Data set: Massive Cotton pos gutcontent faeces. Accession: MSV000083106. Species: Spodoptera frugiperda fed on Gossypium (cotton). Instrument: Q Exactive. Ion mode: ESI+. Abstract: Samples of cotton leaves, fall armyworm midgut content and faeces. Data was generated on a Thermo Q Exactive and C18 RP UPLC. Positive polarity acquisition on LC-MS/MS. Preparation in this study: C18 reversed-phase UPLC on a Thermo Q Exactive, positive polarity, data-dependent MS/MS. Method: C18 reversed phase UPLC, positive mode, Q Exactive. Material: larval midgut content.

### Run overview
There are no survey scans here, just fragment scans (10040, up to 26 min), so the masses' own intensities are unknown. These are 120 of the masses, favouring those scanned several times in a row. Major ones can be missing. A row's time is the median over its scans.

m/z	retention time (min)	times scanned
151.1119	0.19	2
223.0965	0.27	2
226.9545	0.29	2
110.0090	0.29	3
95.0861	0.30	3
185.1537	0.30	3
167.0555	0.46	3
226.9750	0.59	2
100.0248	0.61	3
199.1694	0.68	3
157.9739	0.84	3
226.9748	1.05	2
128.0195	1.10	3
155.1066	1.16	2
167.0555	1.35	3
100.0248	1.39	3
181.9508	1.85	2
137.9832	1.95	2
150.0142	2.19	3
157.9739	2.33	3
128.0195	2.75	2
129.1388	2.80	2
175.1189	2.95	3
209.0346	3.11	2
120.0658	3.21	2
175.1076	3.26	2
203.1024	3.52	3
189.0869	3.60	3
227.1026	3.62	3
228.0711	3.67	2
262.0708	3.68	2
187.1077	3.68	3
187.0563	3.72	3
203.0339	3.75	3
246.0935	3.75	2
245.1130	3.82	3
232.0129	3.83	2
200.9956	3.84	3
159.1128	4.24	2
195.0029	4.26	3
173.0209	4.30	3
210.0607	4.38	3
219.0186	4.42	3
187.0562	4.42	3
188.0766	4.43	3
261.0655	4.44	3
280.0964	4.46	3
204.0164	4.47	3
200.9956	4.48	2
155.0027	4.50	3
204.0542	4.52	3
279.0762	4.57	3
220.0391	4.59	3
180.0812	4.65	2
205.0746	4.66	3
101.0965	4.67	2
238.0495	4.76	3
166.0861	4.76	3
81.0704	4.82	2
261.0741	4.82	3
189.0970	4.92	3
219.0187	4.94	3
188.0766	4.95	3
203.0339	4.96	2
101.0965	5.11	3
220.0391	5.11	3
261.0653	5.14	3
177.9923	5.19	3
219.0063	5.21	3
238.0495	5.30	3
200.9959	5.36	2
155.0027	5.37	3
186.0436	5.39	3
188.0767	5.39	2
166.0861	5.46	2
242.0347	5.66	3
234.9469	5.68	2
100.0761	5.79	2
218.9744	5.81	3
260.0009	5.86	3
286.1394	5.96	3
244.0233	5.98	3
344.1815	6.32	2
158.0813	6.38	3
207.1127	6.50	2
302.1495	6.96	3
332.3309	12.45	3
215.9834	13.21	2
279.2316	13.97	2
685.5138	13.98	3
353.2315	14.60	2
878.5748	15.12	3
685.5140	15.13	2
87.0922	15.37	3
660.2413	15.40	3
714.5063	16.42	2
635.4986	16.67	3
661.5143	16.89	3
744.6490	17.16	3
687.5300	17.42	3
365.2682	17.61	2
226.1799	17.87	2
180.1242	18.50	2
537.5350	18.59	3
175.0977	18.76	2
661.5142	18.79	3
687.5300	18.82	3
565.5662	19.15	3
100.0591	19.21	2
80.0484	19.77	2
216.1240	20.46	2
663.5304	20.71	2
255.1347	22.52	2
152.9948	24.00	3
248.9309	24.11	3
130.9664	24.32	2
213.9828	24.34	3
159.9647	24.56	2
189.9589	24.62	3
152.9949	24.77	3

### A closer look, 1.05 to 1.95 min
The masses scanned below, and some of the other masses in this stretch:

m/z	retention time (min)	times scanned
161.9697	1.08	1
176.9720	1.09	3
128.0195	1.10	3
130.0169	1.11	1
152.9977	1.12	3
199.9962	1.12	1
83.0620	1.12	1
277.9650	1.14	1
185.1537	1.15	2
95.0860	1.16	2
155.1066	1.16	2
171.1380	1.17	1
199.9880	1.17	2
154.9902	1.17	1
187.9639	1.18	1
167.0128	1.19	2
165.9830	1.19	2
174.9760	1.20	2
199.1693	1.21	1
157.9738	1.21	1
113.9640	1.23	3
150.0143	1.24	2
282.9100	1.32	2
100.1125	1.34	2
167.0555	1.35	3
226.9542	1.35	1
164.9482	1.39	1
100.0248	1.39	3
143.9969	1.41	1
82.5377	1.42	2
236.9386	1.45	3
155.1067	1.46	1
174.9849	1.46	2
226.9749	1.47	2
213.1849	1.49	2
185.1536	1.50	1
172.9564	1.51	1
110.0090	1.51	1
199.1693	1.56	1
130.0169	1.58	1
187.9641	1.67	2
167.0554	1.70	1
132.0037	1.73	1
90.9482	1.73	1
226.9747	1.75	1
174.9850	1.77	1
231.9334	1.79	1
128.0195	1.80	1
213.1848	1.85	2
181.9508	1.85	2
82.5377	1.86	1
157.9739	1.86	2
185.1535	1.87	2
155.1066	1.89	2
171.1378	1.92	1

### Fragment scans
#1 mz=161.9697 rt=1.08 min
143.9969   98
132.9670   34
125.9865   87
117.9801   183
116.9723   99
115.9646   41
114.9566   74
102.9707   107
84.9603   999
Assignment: Reads as inorganic or metal-containing ion.

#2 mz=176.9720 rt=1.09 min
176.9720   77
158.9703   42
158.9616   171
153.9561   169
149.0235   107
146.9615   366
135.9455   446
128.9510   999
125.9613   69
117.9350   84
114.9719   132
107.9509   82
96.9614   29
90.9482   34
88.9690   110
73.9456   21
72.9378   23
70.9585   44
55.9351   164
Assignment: Reads as inorganic or metal-containing ion.

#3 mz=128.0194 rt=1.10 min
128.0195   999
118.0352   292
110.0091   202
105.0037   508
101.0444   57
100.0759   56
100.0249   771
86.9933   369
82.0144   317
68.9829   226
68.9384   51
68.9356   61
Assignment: Probably not a sample metabolite as such: magnesium adduct ion, MgC3H6NO3+.

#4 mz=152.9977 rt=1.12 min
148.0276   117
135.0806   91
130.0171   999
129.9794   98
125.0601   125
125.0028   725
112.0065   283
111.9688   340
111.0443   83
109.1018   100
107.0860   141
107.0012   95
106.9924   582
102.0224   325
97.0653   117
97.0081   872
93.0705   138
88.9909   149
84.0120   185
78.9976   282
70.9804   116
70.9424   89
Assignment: Probably not a sample metabolite as such: aluminium adduct ion, AlC3H5NO3Na+.

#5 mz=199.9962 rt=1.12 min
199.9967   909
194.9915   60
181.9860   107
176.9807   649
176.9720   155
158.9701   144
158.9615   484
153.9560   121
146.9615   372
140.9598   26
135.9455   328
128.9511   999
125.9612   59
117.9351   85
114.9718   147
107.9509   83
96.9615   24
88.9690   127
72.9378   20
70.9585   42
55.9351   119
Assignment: Reads as inorganic or metal-containing ion.

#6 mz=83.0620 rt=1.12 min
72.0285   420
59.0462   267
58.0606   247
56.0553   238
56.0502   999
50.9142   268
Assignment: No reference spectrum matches. No confident formula. Mass differences fit HCN to 56.0502. Low-mass fragments fit 56.0502 C3H6N+.

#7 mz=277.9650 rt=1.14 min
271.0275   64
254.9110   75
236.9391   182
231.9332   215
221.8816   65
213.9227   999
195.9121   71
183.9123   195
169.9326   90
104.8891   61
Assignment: Reads as inorganic or metal-containing ion.

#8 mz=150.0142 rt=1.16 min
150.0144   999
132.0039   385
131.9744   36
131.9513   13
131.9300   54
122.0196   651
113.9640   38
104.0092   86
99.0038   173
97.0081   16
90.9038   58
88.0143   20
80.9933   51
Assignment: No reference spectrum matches. No confident formula. Mass differences fit H2O to 132.0039, CO to 122.0196, CH2O2 to 104.0092.

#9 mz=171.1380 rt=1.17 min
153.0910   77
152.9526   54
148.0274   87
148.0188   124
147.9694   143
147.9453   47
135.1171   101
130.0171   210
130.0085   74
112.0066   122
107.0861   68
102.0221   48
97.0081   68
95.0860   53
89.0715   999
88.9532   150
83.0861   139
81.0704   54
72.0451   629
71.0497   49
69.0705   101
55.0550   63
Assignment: Likely formula C10H18O2 ([M+H]+, ion C10H19O2+).

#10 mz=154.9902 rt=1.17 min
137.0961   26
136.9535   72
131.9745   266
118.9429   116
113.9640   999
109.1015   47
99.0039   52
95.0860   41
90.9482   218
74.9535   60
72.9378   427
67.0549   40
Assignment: Reads as inorganic or metal-containing ion.

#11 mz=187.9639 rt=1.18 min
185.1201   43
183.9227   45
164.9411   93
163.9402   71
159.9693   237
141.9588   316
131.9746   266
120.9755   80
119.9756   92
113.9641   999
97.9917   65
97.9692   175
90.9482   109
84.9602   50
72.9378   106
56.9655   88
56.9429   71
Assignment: Reads as inorganic or metal-containing ion.

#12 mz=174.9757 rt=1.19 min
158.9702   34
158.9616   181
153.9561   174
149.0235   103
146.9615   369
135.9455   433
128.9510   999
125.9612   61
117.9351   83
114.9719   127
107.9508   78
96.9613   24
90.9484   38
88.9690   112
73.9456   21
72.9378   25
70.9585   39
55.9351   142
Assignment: Reads as inorganic or metal-containing ion.

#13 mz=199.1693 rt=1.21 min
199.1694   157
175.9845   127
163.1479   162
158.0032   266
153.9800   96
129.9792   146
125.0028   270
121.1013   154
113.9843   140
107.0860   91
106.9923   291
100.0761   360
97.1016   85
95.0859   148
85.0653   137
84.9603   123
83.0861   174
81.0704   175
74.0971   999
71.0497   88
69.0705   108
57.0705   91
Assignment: Likely formula C12H22O2 ([M+H]+, ion C12H23O2+). Much of the strong signal is not assigned to this ion.

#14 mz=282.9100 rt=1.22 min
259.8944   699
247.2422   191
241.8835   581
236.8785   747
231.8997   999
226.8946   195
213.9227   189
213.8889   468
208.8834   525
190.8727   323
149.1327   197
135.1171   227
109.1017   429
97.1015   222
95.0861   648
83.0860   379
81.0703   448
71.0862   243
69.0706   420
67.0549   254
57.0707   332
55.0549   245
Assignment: Reads as inorganic or metal-containing ion.

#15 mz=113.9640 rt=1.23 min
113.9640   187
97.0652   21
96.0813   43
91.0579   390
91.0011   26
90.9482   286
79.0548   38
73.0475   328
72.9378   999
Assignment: Probably not a sample metabolite as such: iron adduct ion, FeC2H4NO+.

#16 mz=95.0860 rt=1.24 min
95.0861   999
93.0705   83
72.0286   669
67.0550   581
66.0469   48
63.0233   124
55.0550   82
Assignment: Best ion formula, uncertain: C7H11+.

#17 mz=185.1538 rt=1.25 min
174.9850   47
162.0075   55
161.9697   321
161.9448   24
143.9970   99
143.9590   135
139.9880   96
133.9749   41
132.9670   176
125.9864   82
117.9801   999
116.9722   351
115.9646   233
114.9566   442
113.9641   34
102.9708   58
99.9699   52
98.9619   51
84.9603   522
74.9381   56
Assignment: Reads as inorganic or metal-containing ion.

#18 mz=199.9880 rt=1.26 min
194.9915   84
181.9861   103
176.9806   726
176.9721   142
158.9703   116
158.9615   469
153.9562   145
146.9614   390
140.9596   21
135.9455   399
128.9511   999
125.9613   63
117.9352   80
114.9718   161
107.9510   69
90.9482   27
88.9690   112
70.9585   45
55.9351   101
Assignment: Reads as inorganic or metal-containing ion.

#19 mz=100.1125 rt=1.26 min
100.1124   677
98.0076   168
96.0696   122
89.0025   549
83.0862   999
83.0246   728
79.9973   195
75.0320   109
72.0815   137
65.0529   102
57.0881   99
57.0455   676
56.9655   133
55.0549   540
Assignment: Best ion formula, uncertain: C6H14N+. A better scan would help confirm this.

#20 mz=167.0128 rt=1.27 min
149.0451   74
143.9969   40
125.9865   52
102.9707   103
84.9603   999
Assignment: Probably not a sample metabolite as such: calcium adduct ion, CaC5H7N2O2+.

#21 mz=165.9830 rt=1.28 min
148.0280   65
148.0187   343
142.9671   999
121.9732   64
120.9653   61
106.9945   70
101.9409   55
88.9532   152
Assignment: Reads as inorganic or metal-containing ion.

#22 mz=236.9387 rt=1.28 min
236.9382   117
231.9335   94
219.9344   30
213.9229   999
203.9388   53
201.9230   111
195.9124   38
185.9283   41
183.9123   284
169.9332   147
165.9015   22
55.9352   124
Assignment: Reads as inorganic or metal-containing ion.

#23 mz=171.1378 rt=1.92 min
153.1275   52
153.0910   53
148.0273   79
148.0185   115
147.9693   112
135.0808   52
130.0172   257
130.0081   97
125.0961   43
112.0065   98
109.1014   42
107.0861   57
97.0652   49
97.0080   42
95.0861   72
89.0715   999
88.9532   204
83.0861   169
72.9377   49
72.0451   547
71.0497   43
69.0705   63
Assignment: Likely formula C10H18O2 ([M+H]+, ion C10H19O2+).

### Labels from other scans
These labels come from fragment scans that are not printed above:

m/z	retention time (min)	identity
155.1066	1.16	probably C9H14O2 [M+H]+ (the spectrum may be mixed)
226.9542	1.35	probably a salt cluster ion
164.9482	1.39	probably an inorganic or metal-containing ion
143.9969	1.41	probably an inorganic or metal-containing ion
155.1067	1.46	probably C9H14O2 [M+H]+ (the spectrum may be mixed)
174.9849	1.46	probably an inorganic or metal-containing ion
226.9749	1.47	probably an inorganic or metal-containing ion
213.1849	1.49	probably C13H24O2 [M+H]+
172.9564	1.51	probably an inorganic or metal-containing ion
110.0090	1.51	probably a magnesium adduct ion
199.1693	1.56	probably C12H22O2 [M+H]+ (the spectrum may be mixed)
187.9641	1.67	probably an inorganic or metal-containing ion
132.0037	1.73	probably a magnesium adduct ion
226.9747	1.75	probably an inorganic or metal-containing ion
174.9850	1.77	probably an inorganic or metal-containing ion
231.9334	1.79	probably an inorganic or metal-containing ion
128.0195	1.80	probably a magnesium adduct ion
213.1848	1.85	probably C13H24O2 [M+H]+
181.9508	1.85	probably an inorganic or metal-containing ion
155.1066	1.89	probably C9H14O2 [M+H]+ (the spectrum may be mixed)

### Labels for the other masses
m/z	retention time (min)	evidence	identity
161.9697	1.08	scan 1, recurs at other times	probably an inorganic or metal-containing ion (perhaps background, or a peak's tail)
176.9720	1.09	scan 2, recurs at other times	probably an inorganic or metal-containing ion (perhaps background, or a peak's tail)
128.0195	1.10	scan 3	probably a magnesium adduct ion
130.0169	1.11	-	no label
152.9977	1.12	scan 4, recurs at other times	probably an aluminium adduct ion (perhaps background, or a peak's tail)
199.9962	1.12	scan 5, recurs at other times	probably an inorganic or metal-containing ion (perhaps background, or a peak's tail)
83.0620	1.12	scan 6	no label
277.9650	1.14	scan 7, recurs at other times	probably an inorganic or metal-containing ion (perhaps background, or a peak's tail)
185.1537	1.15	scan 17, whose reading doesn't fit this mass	no label
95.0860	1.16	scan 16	tentatively C7H11+
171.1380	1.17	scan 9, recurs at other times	probably C10H18O2 [M+H]+ (perhaps background, or a peak's tail)
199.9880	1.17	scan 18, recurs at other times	probably an inorganic or metal-containing ion (perhaps background, or a peak's tail)
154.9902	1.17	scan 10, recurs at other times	probably an inorganic or metal-containing ion (perhaps background, or a peak's tail)
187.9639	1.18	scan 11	probably an inorganic or metal-containing ion
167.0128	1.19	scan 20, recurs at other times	probably a calcium adduct ion (perhaps background, or a peak's tail)
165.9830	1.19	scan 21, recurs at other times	probably an inorganic or metal-containing ion (perhaps background, or a peak's tail)
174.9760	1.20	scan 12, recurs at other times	probably an inorganic or metal-containing ion (perhaps background, or a peak's tail)
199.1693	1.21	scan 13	probably C12H22O2 [M+H]+ (the spectrum may be mixed)
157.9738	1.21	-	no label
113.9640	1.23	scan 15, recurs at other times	probably an iron adduct ion (perhaps background, or a peak's tail)
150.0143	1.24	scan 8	no label
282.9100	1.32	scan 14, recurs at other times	probably an inorganic or metal-containing ion (perhaps background, or a peak's tail)
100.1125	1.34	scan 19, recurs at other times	tentatively C6H14N+ (perhaps background, or a peak's tail)
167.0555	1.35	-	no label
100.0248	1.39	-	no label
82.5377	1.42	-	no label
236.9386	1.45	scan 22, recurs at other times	probably an inorganic or metal-containing ion (perhaps background, or a peak's tail)
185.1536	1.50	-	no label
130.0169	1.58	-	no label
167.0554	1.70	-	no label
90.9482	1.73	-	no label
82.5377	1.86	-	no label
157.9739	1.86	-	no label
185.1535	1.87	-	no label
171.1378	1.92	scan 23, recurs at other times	probably C10H18O2 [M+H]+ (perhaps background, or a peak's tail)